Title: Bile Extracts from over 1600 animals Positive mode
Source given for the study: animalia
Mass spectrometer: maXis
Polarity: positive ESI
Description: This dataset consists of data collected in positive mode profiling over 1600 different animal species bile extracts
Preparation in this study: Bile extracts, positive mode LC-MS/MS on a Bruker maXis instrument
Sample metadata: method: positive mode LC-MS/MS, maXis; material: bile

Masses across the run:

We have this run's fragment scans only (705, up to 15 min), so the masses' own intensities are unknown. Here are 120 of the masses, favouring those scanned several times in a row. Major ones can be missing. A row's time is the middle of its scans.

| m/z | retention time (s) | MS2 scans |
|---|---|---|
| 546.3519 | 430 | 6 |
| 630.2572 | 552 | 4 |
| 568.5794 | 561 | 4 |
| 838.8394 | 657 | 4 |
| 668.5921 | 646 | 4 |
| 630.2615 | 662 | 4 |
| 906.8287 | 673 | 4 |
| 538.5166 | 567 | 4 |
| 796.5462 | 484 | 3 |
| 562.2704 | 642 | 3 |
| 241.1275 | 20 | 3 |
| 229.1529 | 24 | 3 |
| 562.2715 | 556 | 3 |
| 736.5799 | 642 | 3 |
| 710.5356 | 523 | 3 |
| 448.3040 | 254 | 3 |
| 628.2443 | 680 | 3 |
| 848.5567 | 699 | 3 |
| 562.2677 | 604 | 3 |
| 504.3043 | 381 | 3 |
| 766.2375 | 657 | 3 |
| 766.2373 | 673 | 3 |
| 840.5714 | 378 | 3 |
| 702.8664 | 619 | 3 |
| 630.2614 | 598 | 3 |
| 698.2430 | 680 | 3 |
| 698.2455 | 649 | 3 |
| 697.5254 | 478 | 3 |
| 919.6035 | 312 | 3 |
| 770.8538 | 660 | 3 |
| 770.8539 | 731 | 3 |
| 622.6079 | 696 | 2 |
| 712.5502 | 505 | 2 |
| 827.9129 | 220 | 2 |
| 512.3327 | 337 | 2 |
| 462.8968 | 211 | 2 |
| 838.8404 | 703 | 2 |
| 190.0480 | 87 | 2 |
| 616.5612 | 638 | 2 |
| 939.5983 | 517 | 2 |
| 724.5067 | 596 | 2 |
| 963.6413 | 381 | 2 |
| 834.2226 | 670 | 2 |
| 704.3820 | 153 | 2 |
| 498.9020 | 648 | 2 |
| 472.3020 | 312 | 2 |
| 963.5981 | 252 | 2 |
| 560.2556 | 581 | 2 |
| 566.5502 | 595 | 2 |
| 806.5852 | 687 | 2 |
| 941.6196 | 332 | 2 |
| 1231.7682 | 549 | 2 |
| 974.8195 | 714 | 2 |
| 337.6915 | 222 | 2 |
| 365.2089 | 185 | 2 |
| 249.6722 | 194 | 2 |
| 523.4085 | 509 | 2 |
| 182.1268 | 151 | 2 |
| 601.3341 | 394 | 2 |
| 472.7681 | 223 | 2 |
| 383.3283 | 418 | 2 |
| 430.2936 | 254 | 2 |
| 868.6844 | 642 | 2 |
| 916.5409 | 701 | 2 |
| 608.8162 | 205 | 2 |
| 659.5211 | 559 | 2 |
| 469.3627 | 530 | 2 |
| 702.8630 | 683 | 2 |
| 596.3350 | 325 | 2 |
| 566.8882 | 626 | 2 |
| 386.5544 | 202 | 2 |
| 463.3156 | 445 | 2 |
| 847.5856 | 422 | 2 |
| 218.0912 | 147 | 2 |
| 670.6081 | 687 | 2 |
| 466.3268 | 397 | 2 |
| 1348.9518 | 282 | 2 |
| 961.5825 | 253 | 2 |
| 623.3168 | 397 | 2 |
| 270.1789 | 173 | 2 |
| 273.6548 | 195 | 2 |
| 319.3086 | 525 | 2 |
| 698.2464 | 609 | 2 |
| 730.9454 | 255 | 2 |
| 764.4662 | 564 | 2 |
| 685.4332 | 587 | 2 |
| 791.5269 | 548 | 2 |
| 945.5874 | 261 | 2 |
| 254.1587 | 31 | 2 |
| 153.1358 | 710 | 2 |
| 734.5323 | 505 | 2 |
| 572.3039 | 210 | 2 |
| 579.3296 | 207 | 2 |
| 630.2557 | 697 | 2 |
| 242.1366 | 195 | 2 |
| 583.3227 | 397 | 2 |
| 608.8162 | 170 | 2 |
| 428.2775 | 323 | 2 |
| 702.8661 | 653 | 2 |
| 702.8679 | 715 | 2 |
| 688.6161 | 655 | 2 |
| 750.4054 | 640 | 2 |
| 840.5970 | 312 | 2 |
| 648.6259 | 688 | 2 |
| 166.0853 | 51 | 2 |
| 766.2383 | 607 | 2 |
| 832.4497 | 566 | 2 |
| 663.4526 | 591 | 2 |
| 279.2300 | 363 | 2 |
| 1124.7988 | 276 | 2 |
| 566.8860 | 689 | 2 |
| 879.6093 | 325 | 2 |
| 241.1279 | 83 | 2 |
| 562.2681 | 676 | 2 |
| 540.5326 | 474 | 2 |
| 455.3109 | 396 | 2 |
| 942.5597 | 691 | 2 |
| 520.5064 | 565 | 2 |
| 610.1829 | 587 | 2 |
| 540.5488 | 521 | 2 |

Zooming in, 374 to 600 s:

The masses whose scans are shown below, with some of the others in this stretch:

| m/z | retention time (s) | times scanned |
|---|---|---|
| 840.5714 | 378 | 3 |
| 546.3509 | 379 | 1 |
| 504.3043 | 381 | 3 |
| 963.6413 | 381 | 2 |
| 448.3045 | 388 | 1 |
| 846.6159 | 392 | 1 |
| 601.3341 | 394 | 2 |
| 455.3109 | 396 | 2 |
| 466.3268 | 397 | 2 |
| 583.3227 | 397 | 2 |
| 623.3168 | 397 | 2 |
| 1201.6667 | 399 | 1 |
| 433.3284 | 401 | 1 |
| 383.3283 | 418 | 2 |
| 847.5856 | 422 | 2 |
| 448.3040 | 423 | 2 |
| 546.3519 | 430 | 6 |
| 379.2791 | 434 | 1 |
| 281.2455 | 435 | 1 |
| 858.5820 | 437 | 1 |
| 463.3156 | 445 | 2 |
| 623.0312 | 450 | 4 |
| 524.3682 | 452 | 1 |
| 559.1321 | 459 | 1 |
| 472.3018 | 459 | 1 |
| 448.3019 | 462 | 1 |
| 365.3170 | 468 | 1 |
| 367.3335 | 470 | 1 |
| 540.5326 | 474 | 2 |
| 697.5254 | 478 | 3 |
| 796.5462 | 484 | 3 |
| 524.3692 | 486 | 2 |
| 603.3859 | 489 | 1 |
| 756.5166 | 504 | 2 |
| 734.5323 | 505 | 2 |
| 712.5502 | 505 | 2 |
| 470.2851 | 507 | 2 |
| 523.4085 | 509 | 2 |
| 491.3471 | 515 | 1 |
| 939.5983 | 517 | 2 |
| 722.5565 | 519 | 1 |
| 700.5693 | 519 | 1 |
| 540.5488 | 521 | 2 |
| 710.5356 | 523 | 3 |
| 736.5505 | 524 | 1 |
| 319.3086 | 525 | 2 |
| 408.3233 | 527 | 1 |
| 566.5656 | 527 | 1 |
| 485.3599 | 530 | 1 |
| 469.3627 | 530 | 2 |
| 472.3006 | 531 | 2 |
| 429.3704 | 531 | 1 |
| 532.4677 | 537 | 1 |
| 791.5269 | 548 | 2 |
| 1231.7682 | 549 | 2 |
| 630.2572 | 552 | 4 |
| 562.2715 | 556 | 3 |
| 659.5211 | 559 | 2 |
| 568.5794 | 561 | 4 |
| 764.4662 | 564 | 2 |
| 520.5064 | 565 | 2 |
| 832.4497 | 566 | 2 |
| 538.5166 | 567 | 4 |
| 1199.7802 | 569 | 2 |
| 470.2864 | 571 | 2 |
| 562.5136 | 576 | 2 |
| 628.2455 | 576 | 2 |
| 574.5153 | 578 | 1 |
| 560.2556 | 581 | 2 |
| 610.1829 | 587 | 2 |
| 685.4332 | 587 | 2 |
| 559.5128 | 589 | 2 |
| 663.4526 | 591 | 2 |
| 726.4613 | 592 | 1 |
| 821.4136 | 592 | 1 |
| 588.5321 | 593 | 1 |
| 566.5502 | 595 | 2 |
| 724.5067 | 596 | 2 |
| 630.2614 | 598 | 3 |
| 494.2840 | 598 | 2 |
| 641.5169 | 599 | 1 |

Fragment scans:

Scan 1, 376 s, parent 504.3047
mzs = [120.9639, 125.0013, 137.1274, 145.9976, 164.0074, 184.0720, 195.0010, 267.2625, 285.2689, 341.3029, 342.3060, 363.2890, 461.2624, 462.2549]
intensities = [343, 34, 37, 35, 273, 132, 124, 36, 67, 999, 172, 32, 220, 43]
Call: Probably LPE 18:0, C23H48NO7P, as [M+Na]+.
Assigned peaks: m/z 164.0074 C2H8NNaO4P+ | m/z 195.0010 C3H9NaO6P+ | m/z 341.3029 C21H41O3+ | m/z 461.2624 C21H43NaO7P+ (C2H5N lost) | m/z 462.2549 C20H42NNaO7P+ (C3H6 lost)

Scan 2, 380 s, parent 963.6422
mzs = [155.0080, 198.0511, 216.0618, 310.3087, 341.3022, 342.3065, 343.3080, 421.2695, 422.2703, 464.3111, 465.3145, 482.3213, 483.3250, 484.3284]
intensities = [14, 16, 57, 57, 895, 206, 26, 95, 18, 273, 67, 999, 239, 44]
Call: Elutes with scan 1, and together they fit one molecule, C23H48NO7P, as [M+Na]+ there and [2M+H]+ here. That would make the ion C46H97N2O14P2+.
Assigned peaks: m/z 216.0618 C5H15NO6P+ | m/z 310.3087 C20H40NO+ | m/z 341.3022 C21H41O3+

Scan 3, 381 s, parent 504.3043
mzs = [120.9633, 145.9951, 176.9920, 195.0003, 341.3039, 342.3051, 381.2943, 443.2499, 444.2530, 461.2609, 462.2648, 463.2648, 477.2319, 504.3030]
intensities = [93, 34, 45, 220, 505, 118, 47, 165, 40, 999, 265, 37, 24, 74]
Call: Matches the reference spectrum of LPE 18:0: C23H48NO7P, ion [M+Na]+. Branching and the place of the chain on the backbone are not determined.
Assigned peaks: m/z 195.0003 C3H9NaO6P+ | m/z 341.3039 C21H41O3+ | m/z 381.2943 C21H42NaO4+ | m/z 443.2499 C21H41NaO6P+ (C2H7NO lost) | m/z 461.2609 C21H43NaO7P+ (C2H5N lost) | m/z 504.3030 precursor

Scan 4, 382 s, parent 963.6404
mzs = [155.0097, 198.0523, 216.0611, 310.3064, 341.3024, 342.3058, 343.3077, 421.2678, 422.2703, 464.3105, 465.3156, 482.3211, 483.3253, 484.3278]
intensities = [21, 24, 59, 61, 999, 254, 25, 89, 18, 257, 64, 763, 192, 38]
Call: Comes out with scan 1, and together they fit one molecule, C23H48NO7P, as [M+Na]+ there and [2M+H]+ here. The ion is then C46H97N2O14P2+.
Assigned peaks: m/z 216.0611 C5H15NO6P+ | m/z 310.3064 C20H40NO+ | m/z 341.3024 C21H41O3+

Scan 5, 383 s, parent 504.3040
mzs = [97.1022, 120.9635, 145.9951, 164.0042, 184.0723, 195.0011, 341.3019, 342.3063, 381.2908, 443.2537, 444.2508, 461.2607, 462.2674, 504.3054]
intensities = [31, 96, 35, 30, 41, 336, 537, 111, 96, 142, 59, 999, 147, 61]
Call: Level 3: C23H48NO7P | [M+Na]+ | LPE 18:0 or isomer.
Assigned peaks: m/z 195.0011 C3H9NaO6P+ | m/z 341.3019 C21H41O3+ | m/z 461.2607 C21H43NaO7P+ (C2H5N lost) | m/z 504.3054 precursor

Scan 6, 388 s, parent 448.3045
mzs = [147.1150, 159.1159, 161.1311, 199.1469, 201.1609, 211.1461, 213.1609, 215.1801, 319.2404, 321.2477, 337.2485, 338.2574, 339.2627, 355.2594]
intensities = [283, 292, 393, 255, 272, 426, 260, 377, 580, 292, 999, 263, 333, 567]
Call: Composition C26H42NO5+; not identified further. Class: Steroids and steroid derivatives.
Assigned peaks: m/z 147.1150 C11H15+ | m/z 159.1159 C12H15+ | m/z 161.1311 C12H17+ | m/z 199.1469 C15H19+ | m/z 201.1609 C15H21+ | m/z 211.1461 C16H19+ | m/z 213.1609 C16H21+ | m/z 319.2404 C24H31+ | m/z 337.2485 C24H33O+ | m/z 338.2574 C24H34O+• | m/z 355.2594 C24H35O2+ (C2H7NO3 lost)

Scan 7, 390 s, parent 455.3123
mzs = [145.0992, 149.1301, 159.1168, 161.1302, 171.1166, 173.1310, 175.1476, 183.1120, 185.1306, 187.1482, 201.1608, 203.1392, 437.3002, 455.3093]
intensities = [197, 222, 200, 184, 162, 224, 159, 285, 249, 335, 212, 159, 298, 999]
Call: Composition C29H43O4+; not identified further.
Assigned peaks: m/z 145.0992 C11H13+ | m/z 149.1301 C11H17+ | m/z 159.1168 C12H15+ | m/z 161.1302 C12H17+ | m/z 171.1166 C13H15+ | m/z 173.1310 C13H17+ | m/z 175.1476 C13H19+ | m/z 185.1306 C14H17+ | m/z 201.1608 C15H21+ | m/z 437.3002 C29H41O3+ (H2O lost)

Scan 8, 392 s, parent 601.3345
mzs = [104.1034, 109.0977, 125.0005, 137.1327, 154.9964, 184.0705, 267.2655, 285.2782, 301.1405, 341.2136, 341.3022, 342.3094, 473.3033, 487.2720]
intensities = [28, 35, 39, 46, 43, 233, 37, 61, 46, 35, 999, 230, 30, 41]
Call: Probably LPI 18:0, C27H53O12P, as [M+H]+.
Assigned peaks: m/z 137.1327 C10H17+ | m/z 285.2782 C18H37O2+ | m/z 341.3022 C21H41O3+

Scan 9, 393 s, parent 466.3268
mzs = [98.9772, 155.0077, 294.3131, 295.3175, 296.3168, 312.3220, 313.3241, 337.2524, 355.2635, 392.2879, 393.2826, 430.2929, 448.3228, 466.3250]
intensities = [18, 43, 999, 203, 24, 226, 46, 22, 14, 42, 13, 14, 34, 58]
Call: Likely formula C23H48NO6P ([M+H]+, ion C23H49NO6P+). Class: Glycerophospholipids.
Assigned peaks: m/z 294.3131 C20H40N+ | m/z 312.3220 C20H42NO+ | m/z 392.2879 C20H43NO4P+ (C3H6O2 lost) | m/z 466.3250 precursor
Structure candidates for C23H48NO6P [M+H]+, most likely first: 0.09 CCCCCCCCC=CCCCCCCCCNCCOP(=O)(O)OCC(O)CO (in silico) | 0.91 other

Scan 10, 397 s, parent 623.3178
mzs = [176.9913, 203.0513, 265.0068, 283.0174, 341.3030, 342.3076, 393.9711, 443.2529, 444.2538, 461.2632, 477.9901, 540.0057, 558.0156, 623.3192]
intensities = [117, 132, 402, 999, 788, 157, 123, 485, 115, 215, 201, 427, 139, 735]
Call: Appears at about the same time as scan 8, and the two masses fit one molecule, C27H53O12P, as [M+H]+ there and [M+Na]+ here. So this ion is probably C27H53NaO12P+.
Assigned peaks: m/z 176.9913 C3H7NaO5P+ | m/z 203.0513 C6H12NaO6+ | m/z 341.3030 C21H41O3+ | m/z 443.2529 C21H41NaO6P+ | m/z 623.3192 precursor

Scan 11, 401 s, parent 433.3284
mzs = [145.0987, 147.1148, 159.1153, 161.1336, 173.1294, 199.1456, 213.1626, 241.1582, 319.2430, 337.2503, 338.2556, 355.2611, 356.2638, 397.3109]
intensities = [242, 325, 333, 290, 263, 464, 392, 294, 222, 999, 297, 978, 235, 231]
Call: Composition C27H45O4+; not identified further. Class: Steroids and steroid derivatives.
Assigned peaks: m/z 147.1148 C11H15+ | m/z 159.1153 C12H15+ | m/z 199.1456 C15H19+ | m/z 213.1626 C16H21+ | m/z 337.2503 C24H33O+ | m/z 355.2611 C24H35O2+

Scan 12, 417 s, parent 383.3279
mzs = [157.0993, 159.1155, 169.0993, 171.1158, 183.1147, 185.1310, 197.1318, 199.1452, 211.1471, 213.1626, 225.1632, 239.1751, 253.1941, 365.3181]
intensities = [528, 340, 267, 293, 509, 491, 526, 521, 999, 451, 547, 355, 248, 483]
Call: Composition C27H43O+; not identified further. Class: Steroids and steroid derivatives.
Assigned peaks: m/z 157.0993 C12H13+ | m/z 159.1155 C12H15+ | m/z 169.0993 C13H13+ | m/z 171.1158 C13H15+ | m/z 183.1147 C14H15+ | m/z 185.1310 C14H17+ | m/z 197.1318 C15H17+ | m/z 199.1452 C15H19+ | m/z 211.1471 C16H19+ | m/z 213.1626 C16H21+ | m/z 225.1632 C17H21+ | m/z 253.1941 C19H25+ | m/z 365.3181 C27H41+ (H2O lost)
Structure candidates, most likely first: 0.08 CC(C)CCCC(C)C1CC=C2C3=C(CCC21C)C1(C)CCC(O)CC1=CC3 as [M+H]+ | 0.06 CC(C)CCCC(C)C1CCC2C3C(O)C=C4CC(O)CCC4(C)C3CC(O)C12C as [M+H-2H2O]+ | 0.86 other

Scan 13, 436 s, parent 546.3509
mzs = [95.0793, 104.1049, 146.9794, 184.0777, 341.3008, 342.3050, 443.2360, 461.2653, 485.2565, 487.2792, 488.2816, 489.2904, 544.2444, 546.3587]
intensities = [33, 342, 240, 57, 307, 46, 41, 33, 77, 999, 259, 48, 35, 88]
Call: Tentative: LPC 18:0 (C26H54NO7P, [M+Na]+).
Assigned peaks: m/z 104.1049 C5H14NO+ | m/z 146.9794 C2H5NaO4P+ | m/z 341.3008 C21H41O3+ | m/z 487.2792 C23H45NaO7P+ (C3H9N lost)

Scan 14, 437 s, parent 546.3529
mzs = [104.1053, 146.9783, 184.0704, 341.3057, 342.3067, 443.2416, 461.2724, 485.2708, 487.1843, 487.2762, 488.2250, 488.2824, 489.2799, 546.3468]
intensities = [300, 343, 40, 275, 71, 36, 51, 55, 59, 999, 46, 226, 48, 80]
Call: Tentative: LPC 18:0 (C26H54NO7P, [M+Na]+).
Assigned peaks: m/z 104.1053 C5H14NO+ | m/z 341.3057 C24H39N+• | m/z 487.2762 C23H45NaO7P+ (C3H9N lost) | m/z 546.3468 precursor

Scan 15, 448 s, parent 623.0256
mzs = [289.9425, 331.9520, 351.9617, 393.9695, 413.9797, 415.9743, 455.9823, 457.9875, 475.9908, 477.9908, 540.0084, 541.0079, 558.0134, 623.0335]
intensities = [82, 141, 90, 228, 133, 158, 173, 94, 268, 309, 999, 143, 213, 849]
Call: Reads as inorganic or metal-containing ion. This scan alone may not settle the call.

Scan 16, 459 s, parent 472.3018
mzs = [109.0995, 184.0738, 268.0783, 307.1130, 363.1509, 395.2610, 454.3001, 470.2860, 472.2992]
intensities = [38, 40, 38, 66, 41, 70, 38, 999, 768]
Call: Ion formula probably C26H43NNaO5+.

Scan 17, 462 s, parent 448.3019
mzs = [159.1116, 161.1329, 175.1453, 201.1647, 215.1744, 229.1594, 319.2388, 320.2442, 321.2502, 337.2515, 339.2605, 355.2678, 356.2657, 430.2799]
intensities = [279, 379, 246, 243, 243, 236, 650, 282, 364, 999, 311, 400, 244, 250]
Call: Composition C26H42NO5+; not identified further.

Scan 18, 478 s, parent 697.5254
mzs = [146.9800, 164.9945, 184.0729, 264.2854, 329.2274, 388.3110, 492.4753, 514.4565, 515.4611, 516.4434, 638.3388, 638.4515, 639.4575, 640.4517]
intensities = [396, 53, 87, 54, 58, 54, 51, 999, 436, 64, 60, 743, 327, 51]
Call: Likely formula C37H75N2O6P ([M+Na]+, ion C37H75N2NaO6P+).
Assigned peaks: m/z 492.4753 C32H62NO2+ | m/z 638.4515 C34H66NNaO6P+ (C3H9N lost)

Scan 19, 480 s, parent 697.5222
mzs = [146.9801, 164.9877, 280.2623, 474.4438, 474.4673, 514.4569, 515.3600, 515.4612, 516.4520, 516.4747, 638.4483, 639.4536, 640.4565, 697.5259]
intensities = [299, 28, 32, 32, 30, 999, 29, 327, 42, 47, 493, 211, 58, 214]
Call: [M+Na]+ of SM 32:1;O2, C37H75N2O6P.
Assigned peaks: m/z 638.4483 C34H66NNaO6P+ (C3H9N lost) | m/z 697.5259 precursor

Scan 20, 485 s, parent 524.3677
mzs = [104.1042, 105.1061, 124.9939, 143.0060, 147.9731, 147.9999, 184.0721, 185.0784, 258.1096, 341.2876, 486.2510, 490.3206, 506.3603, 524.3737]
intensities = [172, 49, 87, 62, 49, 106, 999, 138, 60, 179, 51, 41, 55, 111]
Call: Composition C26H55NO7P+; not identified further. Class: Glycerophospholipids.
Assigned peaks: m/z 184.0721 C5H15NO4P+ | m/z 506.3603 C26H53NO6P+ (H2O lost)

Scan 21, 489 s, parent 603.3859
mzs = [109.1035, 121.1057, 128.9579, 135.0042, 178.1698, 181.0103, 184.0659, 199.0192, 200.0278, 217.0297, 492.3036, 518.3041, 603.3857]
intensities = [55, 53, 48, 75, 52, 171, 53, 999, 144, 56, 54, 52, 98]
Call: Likely formula C33H56O8 ([M+Na]+, ion C33H56NaO8+). Class: Steroids and steroid derivatives.
Assigned peaks: m/z 135.0042 C5H4NaO3+ | m/z 199.0192 C6H8NaO6+ | m/z 217.0297 C6H10NaO7+ | m/z 603.3857 precursor

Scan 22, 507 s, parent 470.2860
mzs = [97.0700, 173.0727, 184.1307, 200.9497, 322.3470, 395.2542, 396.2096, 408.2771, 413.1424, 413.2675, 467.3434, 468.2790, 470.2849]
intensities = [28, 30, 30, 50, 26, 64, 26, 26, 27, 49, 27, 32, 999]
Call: Ion formula probably C26H41NNaO5+. Another ion of the same compound would help confirm this.

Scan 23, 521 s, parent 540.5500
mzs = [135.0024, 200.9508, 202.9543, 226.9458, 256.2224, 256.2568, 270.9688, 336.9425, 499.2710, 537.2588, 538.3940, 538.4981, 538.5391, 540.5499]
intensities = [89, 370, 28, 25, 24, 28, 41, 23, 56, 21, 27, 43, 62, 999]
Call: Reads as inorganic or metal-containing ion.

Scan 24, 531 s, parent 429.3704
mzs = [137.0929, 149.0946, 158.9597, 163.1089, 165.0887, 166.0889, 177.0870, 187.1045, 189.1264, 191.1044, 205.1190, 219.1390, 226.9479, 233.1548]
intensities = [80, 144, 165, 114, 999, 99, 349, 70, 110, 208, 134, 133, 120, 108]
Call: Composition C29H49O2+; not identified further.
Assigned peaks: m/z 149.0946 C10H13O+ | m/z 165.0887 C10H13O2+ | m/z 189.1264 C13H17O+ | m/z 191.1044 C12H15O2+ | m/z 205.1190 C13H17O2+

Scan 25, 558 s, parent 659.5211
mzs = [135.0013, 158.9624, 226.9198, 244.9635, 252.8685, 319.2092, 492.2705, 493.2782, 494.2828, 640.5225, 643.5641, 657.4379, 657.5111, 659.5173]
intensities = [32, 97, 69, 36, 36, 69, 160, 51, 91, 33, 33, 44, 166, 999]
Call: Composition C39H72NaO6+; not identified further. This scan alone may not settle the call.

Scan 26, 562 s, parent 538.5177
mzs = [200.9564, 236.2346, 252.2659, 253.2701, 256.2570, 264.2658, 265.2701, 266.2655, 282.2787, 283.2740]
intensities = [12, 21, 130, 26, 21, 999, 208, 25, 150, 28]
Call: [M+H]+ of Cer 18:1;O2/16:0, C34H67NO3 (rule-based lipid annotation).
Assigned peaks: m/z 252.2659 C17H34N+ | m/z 264.2658 C18H34N+ | m/z 282.2787 C18H36NO+

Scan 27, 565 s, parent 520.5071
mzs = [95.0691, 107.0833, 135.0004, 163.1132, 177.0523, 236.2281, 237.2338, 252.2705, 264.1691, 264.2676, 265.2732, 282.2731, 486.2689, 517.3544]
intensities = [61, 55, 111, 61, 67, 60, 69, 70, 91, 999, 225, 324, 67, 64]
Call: Elutes with scan 26, and the two masses fit one molecule, C34H67NO3, as [M+H]+ there and [M+H-H2O]+ here. [M+H-H2O]+ of Cer 18:1;O2/16:0, C34H67NO3 (rule-based lipid annotation). Double-bond positions are not determined.
Assigned peaks: m/z 264.2676 C18H34N+

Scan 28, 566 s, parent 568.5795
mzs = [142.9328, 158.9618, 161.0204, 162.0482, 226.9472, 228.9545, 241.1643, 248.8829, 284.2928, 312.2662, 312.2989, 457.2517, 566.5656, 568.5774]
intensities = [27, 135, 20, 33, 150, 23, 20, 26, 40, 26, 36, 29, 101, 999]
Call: Reads as inorganic or metal-containing ion.

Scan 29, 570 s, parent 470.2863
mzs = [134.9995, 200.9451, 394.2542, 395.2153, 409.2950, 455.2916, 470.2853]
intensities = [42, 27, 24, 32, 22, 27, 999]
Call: Ion formula probably C26H41NNaO5+. Another ion of the same compound would help confirm this.

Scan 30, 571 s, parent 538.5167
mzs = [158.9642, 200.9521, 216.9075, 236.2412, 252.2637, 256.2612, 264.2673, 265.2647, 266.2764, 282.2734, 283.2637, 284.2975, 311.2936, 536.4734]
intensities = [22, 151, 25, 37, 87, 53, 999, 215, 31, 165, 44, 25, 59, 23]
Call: A weak lead: Cer 34:1;O2, C34H67NO3, [M+H]+. This scan alone may not settle the call.
Assigned peaks: m/z 256.2612 C16H34NO+ | m/z 264.2673 C18H34N+ | m/z 311.2936 C20H39O2+

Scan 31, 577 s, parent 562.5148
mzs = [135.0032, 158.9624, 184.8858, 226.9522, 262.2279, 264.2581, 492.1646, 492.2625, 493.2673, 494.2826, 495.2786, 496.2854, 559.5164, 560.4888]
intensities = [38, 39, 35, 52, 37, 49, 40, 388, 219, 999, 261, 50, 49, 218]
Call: Ion formula probably C36H68NO3+. This scan alone may not settle the call. Some main peaks are unassigned, so the spectrum may be mixed.

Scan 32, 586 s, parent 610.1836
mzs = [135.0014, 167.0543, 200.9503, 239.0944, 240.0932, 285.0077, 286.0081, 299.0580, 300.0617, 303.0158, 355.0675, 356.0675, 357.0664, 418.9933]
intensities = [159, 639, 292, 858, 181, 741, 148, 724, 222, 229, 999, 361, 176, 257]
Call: Reads as siloxane background ion. This scan alone may not settle the call.

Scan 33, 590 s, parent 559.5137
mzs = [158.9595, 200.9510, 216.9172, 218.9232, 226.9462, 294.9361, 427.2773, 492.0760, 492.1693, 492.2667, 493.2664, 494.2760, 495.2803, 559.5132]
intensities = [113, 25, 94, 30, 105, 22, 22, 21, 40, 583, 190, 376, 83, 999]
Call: Reads as inorganic or metal-containing ion. This scan alone may not settle the call.

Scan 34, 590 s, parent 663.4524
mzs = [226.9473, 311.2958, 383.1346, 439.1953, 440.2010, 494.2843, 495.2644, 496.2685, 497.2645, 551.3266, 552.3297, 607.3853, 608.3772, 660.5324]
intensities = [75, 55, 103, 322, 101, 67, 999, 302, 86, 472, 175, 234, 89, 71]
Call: [M+H]+ of C42H63O4P, probably Tris(2,4-di-tert-butylphenyl)phosphate, CC(C)(C)c1ccc(OP(=O)(Oc2ccc(C(C)(C)C)cc2C(C)(C)C)Oc2ccc(C(C)(C)C)cc2C(C)(C)C)c(C(C)(C)C)c1. Class: Organic phosphoric acids and derivatives.
Assigned peaks: m/z 495.2644 C30H40O4P+ | m/z 551.3266 C34H48O4P+ | m/z 607.3853 C38H56O4P+ (C4H8 lost)
Structure candidates for C42H63O4P [M+H]+, most likely first: 0.82 Tris(2,4-di-tert-butylphenyl)phosphate, CC(C)(C)c1ccc(OP(=O)(Oc2ccc(C(C)(C)C)cc2C(C)(C)C)Oc2ccc(C(C)(C)C)cc2C(C)(C)C)c(C(C)(C)C)c1 | 0.18 other

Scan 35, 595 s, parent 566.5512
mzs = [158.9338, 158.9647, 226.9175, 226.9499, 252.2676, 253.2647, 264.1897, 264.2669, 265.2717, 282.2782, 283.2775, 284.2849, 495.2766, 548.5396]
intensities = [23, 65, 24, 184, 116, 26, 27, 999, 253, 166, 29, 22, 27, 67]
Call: The fragments point to ceramide: Cer 18:1;O2/18:0, C36H71NO3, [M+H]+.
Assigned peaks: m/z 252.2676 C17H34N+ | m/z 264.2669 C18H34N+ | m/z 282.2782 C18H36NO+ | m/z 548.5396 C36H70NO2+ (H2O lost)

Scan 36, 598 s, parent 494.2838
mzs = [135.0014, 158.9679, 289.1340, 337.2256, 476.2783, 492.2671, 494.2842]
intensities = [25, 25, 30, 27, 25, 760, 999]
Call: Formula candidates: C26H44N3O2S2+, score 0.21.

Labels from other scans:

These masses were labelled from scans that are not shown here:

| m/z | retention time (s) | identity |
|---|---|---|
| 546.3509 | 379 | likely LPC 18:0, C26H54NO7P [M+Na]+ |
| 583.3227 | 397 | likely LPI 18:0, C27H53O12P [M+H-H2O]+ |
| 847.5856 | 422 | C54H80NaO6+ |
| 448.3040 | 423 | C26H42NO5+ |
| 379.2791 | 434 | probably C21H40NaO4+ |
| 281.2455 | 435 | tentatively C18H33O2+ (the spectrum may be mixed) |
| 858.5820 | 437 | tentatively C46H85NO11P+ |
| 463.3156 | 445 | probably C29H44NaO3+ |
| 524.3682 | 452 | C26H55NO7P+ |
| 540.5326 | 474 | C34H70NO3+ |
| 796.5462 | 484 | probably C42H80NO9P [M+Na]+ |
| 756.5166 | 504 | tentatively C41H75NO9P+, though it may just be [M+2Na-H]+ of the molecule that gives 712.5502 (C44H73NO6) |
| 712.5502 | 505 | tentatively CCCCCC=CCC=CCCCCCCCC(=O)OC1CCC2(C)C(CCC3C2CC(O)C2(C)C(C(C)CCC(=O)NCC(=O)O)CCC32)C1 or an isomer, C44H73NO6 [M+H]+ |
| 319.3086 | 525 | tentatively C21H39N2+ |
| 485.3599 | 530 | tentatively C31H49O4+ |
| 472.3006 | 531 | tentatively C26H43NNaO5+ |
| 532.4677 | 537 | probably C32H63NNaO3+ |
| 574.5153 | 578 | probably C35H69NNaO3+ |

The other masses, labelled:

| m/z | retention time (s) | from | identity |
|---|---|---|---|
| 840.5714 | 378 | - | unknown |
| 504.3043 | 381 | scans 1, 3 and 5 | likely LPE 18:0, C23H48NO7P [M+Na]+ |
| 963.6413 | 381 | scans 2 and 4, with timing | probably [2M+H]+ of the molecule that gives 504.3043 (likely LPE 18:0) |
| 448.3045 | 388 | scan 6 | C26H42NO5+ |
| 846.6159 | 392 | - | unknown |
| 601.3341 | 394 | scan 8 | likely LPI 18:0, C27H53O12P [M+H]+ |
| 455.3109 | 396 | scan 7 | C29H43O4+ |
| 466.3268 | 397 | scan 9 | probably C23H48NO6P [M+H]+ |
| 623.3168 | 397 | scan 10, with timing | probably [M+Na]+ of the molecule that gives 601.3341 (likely LPI 18:0) |
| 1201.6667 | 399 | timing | probably [2M+H]+ of the molecule that gives 601.3341 (likely LPI 18:0) |
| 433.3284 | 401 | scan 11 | C27H45O4+ |
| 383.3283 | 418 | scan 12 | C27H43O+ |
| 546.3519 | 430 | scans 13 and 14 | tentatively LPC 18:0 or an isomer, C26H54NO7P [M+Na]+ |
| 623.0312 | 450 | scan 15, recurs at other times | probably an inorganic or metal-containing ion (perhaps background, or a peak's tail) |
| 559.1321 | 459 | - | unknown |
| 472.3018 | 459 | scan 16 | tentatively C26H43NNaO5+ |
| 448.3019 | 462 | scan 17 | probably C26H42NO5+ |
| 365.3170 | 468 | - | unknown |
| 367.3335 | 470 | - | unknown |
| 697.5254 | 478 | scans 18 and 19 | SM 32:1;O2, C37H75N2O6P [M+Na]+ |
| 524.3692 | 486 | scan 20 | C26H55NO7P+ |
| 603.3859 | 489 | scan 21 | probably C33H56O8 [M+Na]+ |
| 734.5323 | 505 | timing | probably [M+Na]+ of the molecule that gives 712.5502 (C44H73NO6) |
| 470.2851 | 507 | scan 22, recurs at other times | tentatively C26H41NNaO5+ (perhaps background, or a peak's tail) |
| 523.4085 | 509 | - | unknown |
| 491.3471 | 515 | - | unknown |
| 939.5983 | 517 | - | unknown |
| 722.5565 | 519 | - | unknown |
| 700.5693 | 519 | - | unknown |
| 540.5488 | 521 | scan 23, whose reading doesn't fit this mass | unknown |
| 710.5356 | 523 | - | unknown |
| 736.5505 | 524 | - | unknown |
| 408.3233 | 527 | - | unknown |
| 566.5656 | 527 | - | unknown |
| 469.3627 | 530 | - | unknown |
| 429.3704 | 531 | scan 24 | C29H49O2+ |
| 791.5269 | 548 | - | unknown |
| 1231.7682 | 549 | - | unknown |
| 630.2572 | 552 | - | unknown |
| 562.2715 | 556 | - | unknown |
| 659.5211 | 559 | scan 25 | probably C39H72NaO6+ |
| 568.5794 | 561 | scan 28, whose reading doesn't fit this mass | unknown |
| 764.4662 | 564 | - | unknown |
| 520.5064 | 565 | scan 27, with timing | probably [M+H-H2O]+ of the molecule that gives 538.5166 (Cer 18:1;O2/16:0) |
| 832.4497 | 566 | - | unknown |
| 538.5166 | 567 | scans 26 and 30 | Cer 18:1;O2/16:0, C34H67NO3 [M+H]+ |
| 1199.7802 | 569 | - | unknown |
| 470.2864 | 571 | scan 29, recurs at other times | tentatively C26H41NNaO5+ (perhaps background, or a peak's tail) |
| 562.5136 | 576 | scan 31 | tentatively C36H68NO3+ (the spectrum may be mixed) |
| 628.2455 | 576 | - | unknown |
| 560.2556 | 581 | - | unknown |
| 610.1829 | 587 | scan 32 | probably a siloxane background ion |
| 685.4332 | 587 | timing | probably [M+Na]+ of the molecule that gives 663.4526 (likely Tris(2,4-di-tert-butylphenyl)phosphate), usually a lab contaminant |
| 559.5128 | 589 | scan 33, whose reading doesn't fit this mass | unknown |
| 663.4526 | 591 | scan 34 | likely Tris(2,4-di-tert-butylphenyl)phosphate, C42H63O4P [M+H]+, usually a lab contaminant |
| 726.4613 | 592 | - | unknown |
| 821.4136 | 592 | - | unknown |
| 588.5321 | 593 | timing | probably [M+Na]+ of the molecule that gives 566.5502 (Cer 18:1;O2/18:0) |
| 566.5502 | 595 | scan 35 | Cer 18:1;O2/18:0, C36H71NO3 [M+H]+ |
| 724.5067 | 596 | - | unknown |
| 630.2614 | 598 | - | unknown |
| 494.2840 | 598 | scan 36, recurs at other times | unknown (perhaps background, or a peak's tail) |
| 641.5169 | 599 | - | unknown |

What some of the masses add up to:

- At 381 s, 2 masses probably come from one molecule, likely LPE 18:0 (C23H48NO7P): 504.3043 [M+Na]+ and 963.6413 [2M+H]+.
- At 394 s, 3 masses probably come from one molecule, likely LPI 18:0 (C27H53O12P): 601.3341 [M+H]+, 623.3168 [M+Na]+ and 1201.6667 [2M+H]+.
- At 505 s, 2 masses probably come from one molecule, tentatively CCCCCC=CCC=CCCCCCCCC(=O)OC1CCC2(C)C(CCC3C2CC(O)C2(C)C(C(C)CCC(=O)NCC(=O)O)CCC32)C1 or an isomer (C44H73NO6): 712.5502 [M+H]+ and 734.5323 [M+Na]+.
- At 567 s, 2 masses probably come from one molecule, Cer 18:1;O2/16:0 (C34H67NO3): 538.5166 [M+H]+ and 520.5064 [M+H-H2O]+.
- At 591 s, 2 masses probably come from one molecule, likely Tris(2,4-di-tert-butylphenyl)phosphate (C42H63O4P), usually a lab contaminant: 663.4526 [M+H]+ and 685.4332 [M+Na]+.
- At 595 s, 2 masses probably come from one molecule, Cer 18:1;O2/18:0 (C36H71NO3): 566.5502 [M+H]+ and 588.5321 [M+Na]+.